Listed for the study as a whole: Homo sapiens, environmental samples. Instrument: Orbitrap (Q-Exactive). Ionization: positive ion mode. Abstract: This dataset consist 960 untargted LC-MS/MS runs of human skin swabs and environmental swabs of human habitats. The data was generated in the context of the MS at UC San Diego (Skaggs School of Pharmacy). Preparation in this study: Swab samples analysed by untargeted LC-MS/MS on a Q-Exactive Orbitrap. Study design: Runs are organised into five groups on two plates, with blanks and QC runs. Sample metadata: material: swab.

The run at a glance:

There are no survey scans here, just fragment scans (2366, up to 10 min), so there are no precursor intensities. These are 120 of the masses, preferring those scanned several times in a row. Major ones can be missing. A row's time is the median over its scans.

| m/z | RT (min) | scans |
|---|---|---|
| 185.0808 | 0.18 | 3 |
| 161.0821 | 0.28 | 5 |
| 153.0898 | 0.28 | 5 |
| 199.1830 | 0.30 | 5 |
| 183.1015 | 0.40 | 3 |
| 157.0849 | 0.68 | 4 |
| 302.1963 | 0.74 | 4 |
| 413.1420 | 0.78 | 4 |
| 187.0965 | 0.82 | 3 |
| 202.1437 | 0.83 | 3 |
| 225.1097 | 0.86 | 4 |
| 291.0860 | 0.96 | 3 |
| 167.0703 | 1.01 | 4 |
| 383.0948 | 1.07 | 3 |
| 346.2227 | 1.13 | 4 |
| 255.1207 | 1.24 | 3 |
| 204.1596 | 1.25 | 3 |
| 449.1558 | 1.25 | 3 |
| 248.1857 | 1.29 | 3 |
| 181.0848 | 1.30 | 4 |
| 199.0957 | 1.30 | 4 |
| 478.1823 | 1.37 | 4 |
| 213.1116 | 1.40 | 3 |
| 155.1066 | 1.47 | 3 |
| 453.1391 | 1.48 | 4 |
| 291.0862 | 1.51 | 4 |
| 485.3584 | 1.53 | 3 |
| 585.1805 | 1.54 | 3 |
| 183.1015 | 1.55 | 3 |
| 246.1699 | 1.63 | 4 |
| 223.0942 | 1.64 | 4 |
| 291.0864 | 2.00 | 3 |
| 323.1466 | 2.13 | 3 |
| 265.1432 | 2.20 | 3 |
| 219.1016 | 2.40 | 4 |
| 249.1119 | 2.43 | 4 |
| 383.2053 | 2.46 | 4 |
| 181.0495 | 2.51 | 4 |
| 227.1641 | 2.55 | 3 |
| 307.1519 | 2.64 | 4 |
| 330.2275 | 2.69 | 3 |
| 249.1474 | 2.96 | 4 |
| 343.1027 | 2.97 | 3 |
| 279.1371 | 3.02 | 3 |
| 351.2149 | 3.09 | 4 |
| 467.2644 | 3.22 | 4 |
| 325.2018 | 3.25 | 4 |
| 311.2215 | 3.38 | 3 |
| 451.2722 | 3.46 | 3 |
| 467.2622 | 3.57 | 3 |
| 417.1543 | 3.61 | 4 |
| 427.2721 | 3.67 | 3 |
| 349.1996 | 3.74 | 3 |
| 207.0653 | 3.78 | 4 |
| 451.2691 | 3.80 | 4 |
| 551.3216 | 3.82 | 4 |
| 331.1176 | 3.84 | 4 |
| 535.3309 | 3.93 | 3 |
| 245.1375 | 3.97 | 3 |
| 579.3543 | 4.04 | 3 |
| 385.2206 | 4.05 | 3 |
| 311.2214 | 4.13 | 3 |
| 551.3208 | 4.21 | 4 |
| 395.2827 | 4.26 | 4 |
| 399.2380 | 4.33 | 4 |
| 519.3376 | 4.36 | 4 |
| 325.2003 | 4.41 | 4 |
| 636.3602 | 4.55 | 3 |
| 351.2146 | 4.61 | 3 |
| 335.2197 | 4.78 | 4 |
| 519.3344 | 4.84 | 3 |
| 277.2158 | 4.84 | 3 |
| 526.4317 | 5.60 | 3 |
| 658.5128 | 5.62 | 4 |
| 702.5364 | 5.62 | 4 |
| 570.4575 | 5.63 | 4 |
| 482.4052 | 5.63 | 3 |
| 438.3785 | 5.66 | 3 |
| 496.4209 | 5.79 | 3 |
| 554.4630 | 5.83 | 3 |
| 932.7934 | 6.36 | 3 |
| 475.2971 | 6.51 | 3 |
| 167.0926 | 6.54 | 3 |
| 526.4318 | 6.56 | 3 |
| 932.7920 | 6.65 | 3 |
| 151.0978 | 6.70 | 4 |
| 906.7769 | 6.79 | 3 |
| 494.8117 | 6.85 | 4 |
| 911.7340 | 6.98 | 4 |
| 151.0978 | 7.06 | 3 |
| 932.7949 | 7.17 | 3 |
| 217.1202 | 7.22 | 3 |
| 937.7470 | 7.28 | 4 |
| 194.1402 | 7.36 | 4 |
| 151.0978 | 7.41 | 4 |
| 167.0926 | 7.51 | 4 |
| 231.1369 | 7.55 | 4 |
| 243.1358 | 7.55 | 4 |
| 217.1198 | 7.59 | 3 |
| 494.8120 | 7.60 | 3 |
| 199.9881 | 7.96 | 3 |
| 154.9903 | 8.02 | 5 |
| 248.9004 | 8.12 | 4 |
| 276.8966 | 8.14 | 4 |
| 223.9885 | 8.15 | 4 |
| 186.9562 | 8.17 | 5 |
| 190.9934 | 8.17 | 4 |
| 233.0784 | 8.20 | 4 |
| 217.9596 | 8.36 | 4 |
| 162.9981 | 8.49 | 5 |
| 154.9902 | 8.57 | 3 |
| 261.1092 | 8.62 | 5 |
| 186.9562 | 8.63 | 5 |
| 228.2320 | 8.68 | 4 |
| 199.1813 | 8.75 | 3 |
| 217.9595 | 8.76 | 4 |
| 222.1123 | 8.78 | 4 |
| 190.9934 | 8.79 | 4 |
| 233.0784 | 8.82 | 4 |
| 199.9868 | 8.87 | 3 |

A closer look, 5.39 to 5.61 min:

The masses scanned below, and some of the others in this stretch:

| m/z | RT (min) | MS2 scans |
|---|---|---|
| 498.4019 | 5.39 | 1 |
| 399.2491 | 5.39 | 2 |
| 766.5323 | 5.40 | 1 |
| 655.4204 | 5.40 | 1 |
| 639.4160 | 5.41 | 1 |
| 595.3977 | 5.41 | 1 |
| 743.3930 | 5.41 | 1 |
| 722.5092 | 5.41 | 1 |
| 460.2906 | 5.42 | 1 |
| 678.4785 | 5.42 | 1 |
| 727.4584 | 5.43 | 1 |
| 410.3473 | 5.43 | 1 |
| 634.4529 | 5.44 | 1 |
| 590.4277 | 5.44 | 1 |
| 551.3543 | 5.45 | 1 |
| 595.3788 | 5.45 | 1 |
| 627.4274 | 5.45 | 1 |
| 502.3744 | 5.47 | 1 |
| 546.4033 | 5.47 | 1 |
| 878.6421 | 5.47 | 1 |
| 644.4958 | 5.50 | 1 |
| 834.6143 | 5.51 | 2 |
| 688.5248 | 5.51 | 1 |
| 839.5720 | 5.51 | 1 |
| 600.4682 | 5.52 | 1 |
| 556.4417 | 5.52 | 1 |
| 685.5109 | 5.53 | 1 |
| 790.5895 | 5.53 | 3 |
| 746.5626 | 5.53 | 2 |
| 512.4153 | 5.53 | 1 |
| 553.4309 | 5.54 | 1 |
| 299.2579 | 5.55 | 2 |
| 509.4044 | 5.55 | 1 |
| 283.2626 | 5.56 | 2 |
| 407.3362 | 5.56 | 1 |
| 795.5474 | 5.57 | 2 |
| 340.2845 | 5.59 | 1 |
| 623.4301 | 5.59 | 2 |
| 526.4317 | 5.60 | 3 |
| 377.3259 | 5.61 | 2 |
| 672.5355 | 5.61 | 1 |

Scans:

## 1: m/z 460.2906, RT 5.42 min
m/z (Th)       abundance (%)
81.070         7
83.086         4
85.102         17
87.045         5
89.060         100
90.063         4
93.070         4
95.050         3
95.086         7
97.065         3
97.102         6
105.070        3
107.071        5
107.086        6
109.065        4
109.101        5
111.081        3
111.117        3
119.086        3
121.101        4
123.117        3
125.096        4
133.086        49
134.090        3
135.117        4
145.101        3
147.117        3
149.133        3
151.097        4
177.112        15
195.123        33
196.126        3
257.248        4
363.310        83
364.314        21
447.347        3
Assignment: Tentative composition C23H42NO8+. A better scan would help confirm this.

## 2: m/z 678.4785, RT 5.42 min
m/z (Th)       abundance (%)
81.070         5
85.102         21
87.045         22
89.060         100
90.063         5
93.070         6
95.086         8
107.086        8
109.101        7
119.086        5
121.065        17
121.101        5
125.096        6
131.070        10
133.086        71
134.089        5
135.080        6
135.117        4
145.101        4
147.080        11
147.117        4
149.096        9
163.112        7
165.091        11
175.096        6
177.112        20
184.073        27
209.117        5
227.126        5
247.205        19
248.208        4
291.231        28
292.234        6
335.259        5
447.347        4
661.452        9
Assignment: Assigned product ions: 291.231 C19H31O2+, 177.112 C8H17O4+, 133.086 C6H13O3+, 89.060 C4H9O2+, 87.045 C4H7O2+, 85.102 C6H13+. Tentatively CCCCCCCCCc1ccc(OCCOCCOCCOCCOCCOCCOCCOCCOCCOCCO)cc1 or a related isomer (C35H64O11, [M+NH4]+).
Structure candidates for C35H64O11 [M+NH4]+, most likely first:
CCCCCCCCCc1ccc(OCCOCCOCCOCCOCCOCCOCCOCCOCCOCCO)cc1 (0.17)
CCCCCCC(C)(C)c1ccc(OCCOCCOCCOCCOCCOCCOCCOCCOCCOCCO)cc1 (0.14)
CC(C)CC(C)CC(C)c1ccc(OCCOCCOCCOCCOCCOCCOCCOCCOCCOCCO)cc1 (0.06)
something else (0.63)

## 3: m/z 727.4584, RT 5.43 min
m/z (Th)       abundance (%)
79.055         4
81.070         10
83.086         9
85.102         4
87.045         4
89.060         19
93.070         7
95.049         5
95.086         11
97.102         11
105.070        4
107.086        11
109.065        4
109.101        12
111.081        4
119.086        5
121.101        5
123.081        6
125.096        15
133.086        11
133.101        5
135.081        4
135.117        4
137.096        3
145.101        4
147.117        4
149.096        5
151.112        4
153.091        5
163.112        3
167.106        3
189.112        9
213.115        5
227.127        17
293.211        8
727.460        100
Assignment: C37H68NaO12+; most likely C37H68O12 as [M+Na]+. No structure assigned. Another ion of the same compound would help confirm this.

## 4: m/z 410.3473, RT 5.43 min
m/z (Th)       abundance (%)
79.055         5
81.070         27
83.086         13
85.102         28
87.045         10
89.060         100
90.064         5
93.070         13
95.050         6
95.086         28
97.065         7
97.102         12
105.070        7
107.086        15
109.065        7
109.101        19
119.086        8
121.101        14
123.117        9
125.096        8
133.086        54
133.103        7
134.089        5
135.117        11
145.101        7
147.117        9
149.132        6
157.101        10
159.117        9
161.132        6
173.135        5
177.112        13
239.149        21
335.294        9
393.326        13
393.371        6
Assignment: Fragment formulas: 239.149 C10H23O6+, 109.101 C8H13+, 107.086 C8H11+, 95.086 C7H11+, 85.102 C6H13+, 81.070 C6H9+. Tentatively 2-[2-[2-[2-(2-undecoxyethoxy)ethoxy]ethoxy]ethoxy]ethanol, CCCCCCCCCCCOCCOCCOCCOCCOCCO or a related isomer (C21H44O6, [M+NH4]+).
Structure candidates for C21H44O6 [M+NH4]+, most likely first:
2-[2-[2-[2-(2-undecoxyethoxy)ethoxy]ethoxy]ethoxy]ethanol, CCCCCCCCCCCOCCOCCOCCOCCOCCO (0.41)
something else (0.59)

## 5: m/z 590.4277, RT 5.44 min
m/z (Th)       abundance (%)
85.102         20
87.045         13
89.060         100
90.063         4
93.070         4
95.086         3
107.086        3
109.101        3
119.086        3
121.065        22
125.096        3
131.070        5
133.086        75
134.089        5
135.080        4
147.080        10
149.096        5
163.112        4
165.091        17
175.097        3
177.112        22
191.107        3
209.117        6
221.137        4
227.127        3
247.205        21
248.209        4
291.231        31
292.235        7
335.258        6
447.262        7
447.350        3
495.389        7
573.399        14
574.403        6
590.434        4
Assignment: Assigned ions: 291.231 C19H31O2+, 247.205 C17H27O+, 121.065 C8H9O+. Tentatively CCCCCCCCCc1ccc(OCCOCCOCCOCCOCCOCCOCCOCCO)cc1 or a related isomer (C31H56O9, [M+NH4]+). Class: Phenol ethers.
Structure candidates for C31H56O9 [M+NH4]+, most likely first:
CCCCCCCCCc1ccc(OCCOCCOCCOCCOCCOCCOCCOCCO)cc1 (0.30)
CCCCCCC(C)(C)c1ccc(OCCOCCOCCOCCOCCOCCOCCOCCO)cc1 (0.20)
something else (0.50)

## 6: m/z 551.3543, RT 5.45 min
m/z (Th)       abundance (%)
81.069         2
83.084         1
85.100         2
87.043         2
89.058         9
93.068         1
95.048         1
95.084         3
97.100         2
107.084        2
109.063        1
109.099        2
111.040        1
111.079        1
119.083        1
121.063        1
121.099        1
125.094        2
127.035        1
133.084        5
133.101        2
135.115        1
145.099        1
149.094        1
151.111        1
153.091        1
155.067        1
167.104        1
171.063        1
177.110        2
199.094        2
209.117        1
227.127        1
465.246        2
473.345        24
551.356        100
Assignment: Peaks explained: 465.246 C23H38NaO8+, 227.127 C12H19O4+, 199.094 C8H16NaO4+, 133.101 C10H13+. Tentative composition C29H52NaO8+.

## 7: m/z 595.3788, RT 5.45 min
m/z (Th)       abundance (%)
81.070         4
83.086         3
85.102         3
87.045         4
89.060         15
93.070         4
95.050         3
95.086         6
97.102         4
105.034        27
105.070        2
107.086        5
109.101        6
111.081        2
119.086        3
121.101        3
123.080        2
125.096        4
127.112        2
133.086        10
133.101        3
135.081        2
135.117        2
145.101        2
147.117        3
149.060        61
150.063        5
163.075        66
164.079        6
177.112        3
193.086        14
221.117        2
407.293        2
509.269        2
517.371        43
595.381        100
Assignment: Tentative composition C31H56NaO9+. A better scan would help confirm this.
Structure candidates for C31H56O9 [M+Na]+, most likely first:
CCCCCCC(C)(C)c1ccc(OCCOCCOCCOCCOCCOCCOCCOCCO)cc1 (0.12)
something else (0.88)

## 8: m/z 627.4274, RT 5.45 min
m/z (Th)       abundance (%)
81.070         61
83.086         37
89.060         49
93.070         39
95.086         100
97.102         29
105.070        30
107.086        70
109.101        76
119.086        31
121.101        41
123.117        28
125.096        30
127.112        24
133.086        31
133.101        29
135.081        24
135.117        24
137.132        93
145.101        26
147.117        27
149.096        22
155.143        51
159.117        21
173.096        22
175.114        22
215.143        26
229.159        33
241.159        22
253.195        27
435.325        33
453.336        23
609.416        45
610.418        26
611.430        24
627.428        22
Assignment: Precursor loses H2O to 609.416. Tentative composition C38H59O7+.

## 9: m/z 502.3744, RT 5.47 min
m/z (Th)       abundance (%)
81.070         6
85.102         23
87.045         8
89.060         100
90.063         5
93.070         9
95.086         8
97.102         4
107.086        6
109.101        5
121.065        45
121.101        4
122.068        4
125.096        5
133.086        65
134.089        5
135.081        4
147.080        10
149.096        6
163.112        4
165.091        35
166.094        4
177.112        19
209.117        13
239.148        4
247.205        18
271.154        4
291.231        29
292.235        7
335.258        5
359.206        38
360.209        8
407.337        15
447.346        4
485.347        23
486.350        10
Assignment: Precursor loses NH3 to 485.347. Fragment formulas: 359.206 C18H31O7+, 165.091 C10H13O2+, 121.065 C8H9O+. C27H52NO7+; most likely C27H48O7 as [M+NH4]+. No structure assigned.
Structure candidates for C27H48O7 [M+NH4]+, most likely first:
CCCCCCC(C)(C)c1ccc(OCCOCCOCCOCCOCCOCCO)cc1 (0.21)
CCCCCCCCCc1ccc(OCCOCCOCCOCCOCCOCCO)cc1 (0.14)
something else (0.65)

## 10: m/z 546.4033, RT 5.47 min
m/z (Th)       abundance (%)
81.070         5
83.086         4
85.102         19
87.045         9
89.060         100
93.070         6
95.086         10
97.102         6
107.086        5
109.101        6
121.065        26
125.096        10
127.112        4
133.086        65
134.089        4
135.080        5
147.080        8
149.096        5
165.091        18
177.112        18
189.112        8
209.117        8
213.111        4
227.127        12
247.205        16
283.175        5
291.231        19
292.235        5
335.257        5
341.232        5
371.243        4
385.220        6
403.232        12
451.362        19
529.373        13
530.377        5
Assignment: Fragment formulas: 451.362 C24H51O7+, 291.231 C19H31O2+, 121.065 C8H9O+, 85.102 C6H13+. Tentatively CCCCCCCCCc1ccc(OCCOCCOCCOCCOCCOCCOCCO)cc1 or a related isomer (C29H52O8, [M+NH4]+). Class: Benzene and substituted derivatives.
Structure candidates for C29H52O8 [M+NH4]+, most likely first:
CCCCCCCCCc1ccc(OCCOCCOCCOCCOCCOCCOCCO)cc1 (0.22)
CCCCCCC(C)(C)c1ccc(OCCOCCOCCOCCOCCOCCOCCO)cc1 (0.18)
something else (0.60)

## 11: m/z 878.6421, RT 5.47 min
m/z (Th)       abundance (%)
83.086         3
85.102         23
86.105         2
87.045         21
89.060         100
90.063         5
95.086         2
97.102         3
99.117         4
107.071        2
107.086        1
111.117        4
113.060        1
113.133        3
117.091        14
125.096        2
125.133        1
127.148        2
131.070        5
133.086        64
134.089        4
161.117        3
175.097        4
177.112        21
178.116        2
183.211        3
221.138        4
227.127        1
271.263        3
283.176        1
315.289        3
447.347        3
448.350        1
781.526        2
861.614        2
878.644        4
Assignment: Peaks explained: 133.086 C6H13O3+, 89.060 C4H9O2+. C43H92NO16+; most likely C43H88O16 as [M+NH4]+. No structure assigned.
Structure candidates for C43H88O16 [M+NH4]+, most likely first:
CCCCCCCCCCCCCOCCOCCOCCOCCOCCOCCOCCOCCOCCOCCOCCOCCOCCOCCOCCO (0.36)
CC(C)CCCCCCCCCCOCCOCCOCCOCCOCCOCCOCCOCCOCCOCCOCCOCCOCCOCCOCCO (0.07)
something else (0.57)

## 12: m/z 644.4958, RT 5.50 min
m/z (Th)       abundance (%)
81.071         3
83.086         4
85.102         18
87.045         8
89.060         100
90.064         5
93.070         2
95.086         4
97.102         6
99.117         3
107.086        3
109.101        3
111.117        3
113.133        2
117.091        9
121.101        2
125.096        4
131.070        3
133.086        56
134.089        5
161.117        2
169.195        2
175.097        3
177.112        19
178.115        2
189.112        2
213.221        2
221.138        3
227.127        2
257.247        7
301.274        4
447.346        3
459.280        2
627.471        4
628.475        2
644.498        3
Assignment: Fragment formulas: 177.112 C8H17O4+, 133.086 C6H13O3+, 117.091 C6H13O2+, 89.060 C4H9O2+, 87.045 C4H7O2+, 85.102 C6H13+. Tentatively CCCCCCCCCCCCOCCOCCOCCOCCOCCOCCOCCOCCOCCOCCO or a related isomer (C32H66O11, [M+NH4]+).

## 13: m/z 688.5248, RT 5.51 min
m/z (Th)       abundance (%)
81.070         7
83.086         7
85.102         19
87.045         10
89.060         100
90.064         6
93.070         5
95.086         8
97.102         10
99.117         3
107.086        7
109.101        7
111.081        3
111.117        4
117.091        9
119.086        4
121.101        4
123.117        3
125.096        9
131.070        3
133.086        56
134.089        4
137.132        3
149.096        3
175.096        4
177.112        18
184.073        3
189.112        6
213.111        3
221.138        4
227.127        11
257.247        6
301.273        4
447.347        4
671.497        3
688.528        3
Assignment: Fragment formulas: 227.127 C12H19O4+, 177.112 C8H17O4+, 133.086 C6H13O3+, 89.060 C4H9O2+, 87.045 C4H7O2+, 85.102 C6H13+. C34H74NO12+; most likely C34H70O12 as [M+NH4]+. No structure assigned.
Structure candidates for C34H70O12 [M+NH4]+, most likely first:
CCCCCCCCCCCCOCCOCCOCCOCCOCCOCCOCCOCCOCCOCCOCCO (0.50)
something else (0.50)

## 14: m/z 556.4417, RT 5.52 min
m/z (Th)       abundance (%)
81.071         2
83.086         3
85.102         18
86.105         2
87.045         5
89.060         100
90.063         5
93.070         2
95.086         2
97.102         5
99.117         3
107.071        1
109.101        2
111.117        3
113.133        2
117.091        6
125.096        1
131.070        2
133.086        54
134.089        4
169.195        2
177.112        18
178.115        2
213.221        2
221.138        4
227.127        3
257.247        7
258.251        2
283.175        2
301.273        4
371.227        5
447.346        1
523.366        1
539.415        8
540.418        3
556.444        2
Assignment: Tentatively Octaethylene glycol monododecyl ether, CCCCCCCCCCCCOCCOCCOCCOCCOCCOCCOCCOCCO or a related isomer (C28H58O9, [M+NH4]+). Class: Organooxygen compounds.

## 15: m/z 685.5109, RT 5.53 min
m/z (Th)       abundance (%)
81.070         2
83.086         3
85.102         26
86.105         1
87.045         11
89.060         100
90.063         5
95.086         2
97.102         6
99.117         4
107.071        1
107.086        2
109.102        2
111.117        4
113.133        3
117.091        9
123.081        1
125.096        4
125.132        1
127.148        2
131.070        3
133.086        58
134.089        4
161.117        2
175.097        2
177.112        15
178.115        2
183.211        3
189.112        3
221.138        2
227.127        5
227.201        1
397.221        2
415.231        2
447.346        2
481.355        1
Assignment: Composition C35H73O12+; not identified further. Class: Organooxygen compounds. A better scan would help confirm this.

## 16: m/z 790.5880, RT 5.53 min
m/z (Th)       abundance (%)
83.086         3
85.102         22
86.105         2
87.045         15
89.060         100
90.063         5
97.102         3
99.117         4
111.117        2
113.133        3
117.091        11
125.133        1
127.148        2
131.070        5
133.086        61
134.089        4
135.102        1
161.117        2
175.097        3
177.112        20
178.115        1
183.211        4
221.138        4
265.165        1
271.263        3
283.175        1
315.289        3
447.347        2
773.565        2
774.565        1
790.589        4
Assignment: Fragments: 177.112 C8H17O4+, 133.086 C6H13O3+, 89.060 C4H9O2+, 85.102 C6H13+. C39H84NO14+; most likely C39H80O14 as [M+NH4]+. No structure assigned.
Structure candidates for C39H80O14 [M+NH4]+, most likely first:
CCCCCCCCCCCCCOCCOCCOCCOCCOCCOCCOCCOCCOCCOCCOCCOCCOCCO (0.45)
CC(C)CCCCCCCCCCOCCOCCOCCOCCOCCOCCOCCOCCOCCOCCOCCOCCOCCO (0.05)
something else (0.50)

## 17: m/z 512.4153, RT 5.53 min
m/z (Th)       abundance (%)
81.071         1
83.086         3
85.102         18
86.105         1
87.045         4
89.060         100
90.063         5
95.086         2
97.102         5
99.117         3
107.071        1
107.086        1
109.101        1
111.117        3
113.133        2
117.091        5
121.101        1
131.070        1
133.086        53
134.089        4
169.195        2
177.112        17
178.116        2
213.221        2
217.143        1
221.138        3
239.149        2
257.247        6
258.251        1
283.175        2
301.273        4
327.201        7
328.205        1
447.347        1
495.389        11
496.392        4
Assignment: Precursor loses NH3 to 495.389. Peaks explained: 177.112 C8H17O4+, 133.086 C6H13O3+, 89.060 C4H9O2+, 85.102 C6H13+. [M+NH4]+ of C26H54O8; probably Dodecylheptaglycol, CCCCCCCCCCCCOCCOCCOCCOCCOCCOCCOCCO or a near isomer.

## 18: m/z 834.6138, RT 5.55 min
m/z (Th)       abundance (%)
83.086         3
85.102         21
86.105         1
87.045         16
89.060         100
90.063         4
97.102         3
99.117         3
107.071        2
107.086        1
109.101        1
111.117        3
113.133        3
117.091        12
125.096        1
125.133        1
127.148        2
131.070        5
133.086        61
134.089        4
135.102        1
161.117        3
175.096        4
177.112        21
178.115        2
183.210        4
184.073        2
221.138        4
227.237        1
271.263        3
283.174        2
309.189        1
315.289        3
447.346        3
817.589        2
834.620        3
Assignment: Fragment formulas: 177.112 C8H17O4+, 133.086 C6H13O3+, 117.091 C6H13O2+, 89.060 C4H9O2+, 87.045 C4H7O2+, 85.102 C6H13+. Tentatively CCCCCCCCCCCCCOCCOCCOCCOCCOCCOCCOCCOCCOCCOCCOCCOCCOCCOCCO or a related isomer (C41H84O15, [M+NH4]+).
Structure candidates for C41H84O15 [M+NH4]+, most likely first:
CCCCCCCCCCCCCOCCOCCOCCOCCOCCOCCOCCOCCOCCOCCOCCOCCOCCOCCO (0.37)
CC(C)CCCCCCCCCCOCCOCCOCCOCCOCCOCCOCCOCCOCCOCCOCCOCCOCCOCCO (0.05)
something else (0.58)

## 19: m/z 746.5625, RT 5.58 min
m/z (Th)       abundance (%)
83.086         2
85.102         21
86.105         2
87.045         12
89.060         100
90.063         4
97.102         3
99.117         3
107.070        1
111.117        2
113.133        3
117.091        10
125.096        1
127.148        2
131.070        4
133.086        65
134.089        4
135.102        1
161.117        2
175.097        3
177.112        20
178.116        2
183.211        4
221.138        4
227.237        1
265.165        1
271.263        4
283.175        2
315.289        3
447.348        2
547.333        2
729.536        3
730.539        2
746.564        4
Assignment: Tentatively CCCCCCCCCCCCCOCCOCCOCCOCCOCCOCCOCCOCCOCCOCCOCCOCCO or a related isomer (C37H76O13, [M+NH4]+).
Structure candidates for C37H76O13 [M+NH4]+, most likely first:
CCCCCCCCCCCCCOCCOCCOCCOCCOCCOCCOCCOCCOCCOCCOCCOCCO (0.37)
CC(C)CCCCCCCCCCOCCOCCOCCOCCOCCOCCOCCOCCOCCOCCOCCOCCO (0.04)
something else (0.59)

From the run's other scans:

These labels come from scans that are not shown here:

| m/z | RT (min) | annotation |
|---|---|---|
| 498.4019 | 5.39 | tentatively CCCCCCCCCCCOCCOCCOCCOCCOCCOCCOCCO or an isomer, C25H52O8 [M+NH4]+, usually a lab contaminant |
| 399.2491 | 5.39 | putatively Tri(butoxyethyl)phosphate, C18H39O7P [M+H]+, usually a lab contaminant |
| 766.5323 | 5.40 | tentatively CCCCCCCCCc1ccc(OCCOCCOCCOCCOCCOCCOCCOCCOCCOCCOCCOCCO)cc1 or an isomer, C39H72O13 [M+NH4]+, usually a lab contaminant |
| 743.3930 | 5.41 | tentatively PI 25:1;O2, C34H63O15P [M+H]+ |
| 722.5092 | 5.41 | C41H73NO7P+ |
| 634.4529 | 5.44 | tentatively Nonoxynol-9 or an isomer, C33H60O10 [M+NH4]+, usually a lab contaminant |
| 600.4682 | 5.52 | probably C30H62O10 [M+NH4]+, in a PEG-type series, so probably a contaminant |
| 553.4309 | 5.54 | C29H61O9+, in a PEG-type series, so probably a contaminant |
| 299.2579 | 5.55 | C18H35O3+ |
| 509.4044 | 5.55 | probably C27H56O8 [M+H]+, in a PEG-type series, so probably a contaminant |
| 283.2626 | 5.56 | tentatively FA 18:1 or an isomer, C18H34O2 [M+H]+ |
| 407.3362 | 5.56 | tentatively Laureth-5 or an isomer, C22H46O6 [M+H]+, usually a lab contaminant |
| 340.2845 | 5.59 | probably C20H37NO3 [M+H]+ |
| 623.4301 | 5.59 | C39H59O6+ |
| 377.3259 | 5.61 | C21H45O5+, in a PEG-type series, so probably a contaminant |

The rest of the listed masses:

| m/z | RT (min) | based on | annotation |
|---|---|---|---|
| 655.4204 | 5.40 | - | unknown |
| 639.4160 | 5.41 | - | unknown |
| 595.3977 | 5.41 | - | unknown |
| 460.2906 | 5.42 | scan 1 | tentatively C23H42NO8+ |
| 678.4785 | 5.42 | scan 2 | tentatively CCCCCCCCCc1ccc(OCCOCCOCCOCCOCCOCCOCCOCCOCCOCCO)cc1 or an isomer, C35H64O11 [M+NH4]+, usually a lab contaminant |
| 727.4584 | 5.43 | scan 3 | probably C37H68O12 [M+Na]+ |
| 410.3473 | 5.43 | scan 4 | tentatively 2-[2-[2-[2-(2-undecoxyethoxy)ethoxy]ethoxy]ethoxy]ethanol or an isomer, C21H44O6 [M+NH4]+, usually a lab contaminant |
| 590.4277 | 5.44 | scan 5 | tentatively CCCCCCCCCc1ccc(OCCOCCOCCOCCOCCOCCOCCOCCO)cc1 or an isomer, C31H56O9 [M+NH4]+, usually a lab contaminant |
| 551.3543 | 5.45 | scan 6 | tentatively C29H52NaO8+ |
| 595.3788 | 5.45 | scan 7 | tentatively C31H56NaO9+ |
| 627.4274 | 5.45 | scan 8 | tentatively C38H59O7+ |
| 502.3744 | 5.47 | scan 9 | probably C27H48O7 [M+NH4]+ |
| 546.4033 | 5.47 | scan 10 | tentatively CCCCCCCCCc1ccc(OCCOCCOCCOCCOCCOCCOCCO)cc1 or an isomer, C29H52O8 [M+NH4]+, usually a lab contaminant |
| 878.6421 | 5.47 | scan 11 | probably C43H88O16 [M+NH4]+ |
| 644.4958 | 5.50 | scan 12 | tentatively CCCCCCCCCCCCOCCOCCOCCOCCOCCOCCOCCOCCOCCOCCO or an isomer, C32H66O11 [M+NH4]+, usually a lab contaminant |
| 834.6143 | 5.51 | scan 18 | tentatively CCCCCCCCCCCCCOCCOCCOCCOCCOCCOCCOCCOCCOCCOCCOCCOCCOCCOCCO or an isomer, C41H84O15 [M+NH4]+, usually a lab contaminant |
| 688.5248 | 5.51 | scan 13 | probably C34H70O12 [M+NH4]+ |
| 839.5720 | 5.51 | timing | probably [M+Na]+ of the molecule that gives 834.6143 (C41H84O15), usually a lab contaminant |
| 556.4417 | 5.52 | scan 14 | tentatively Octaethylene glycol monododecyl ether or an isomer, C28H58O9 [M+NH4]+, usually a lab contaminant |
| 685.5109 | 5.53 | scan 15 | probably C35H73O12+ |
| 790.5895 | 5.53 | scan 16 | probably C39H80O14 [M+NH4]+ |
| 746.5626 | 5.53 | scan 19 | tentatively CCCCCCCCCCCCCOCCOCCOCCOCCOCCOCCOCCOCCOCCOCCOCCOCCO or an isomer, C37H76O13 [M+NH4]+, usually a lab contaminant |
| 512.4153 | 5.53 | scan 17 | likely Dodecylheptaglycol or an isomer, C26H54O8 [M+NH4]+, usually a lab contaminant |
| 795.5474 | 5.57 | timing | probably [M+Na]+ of the molecule that gives 790.5895 (C39H80O14) |
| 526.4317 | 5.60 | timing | probably [M+NH4]+ of the molecule that gives 509.4044 (C27H56O8), in a PEG-type series, so probably a contaminant |
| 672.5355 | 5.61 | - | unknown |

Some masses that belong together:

- At 5.51 min, 2 masses probably come from one molecule, tentatively CCCCCCCCCCCCCOCCOCCOCCOCCOCCOCCOCCOCCOCCOCCOCCOCCOCCOCCO or an isomer (C41H84O15), usually a lab contaminant: 834.6143 [M+NH4]+ and 839.5720 [M+Na]+.
- At 5.53 min, 2 masses probably come from one molecule, C39H80O14: 790.5895 [M+NH4]+ and 795.5474 [M+Na]+.
- At 5.55 min, 2 masses probably come from one molecule, C27H56O8, in a PEG-type series, so probably a contaminant: 509.4044 [M+H]+ and 526.4317 [M+NH4]+.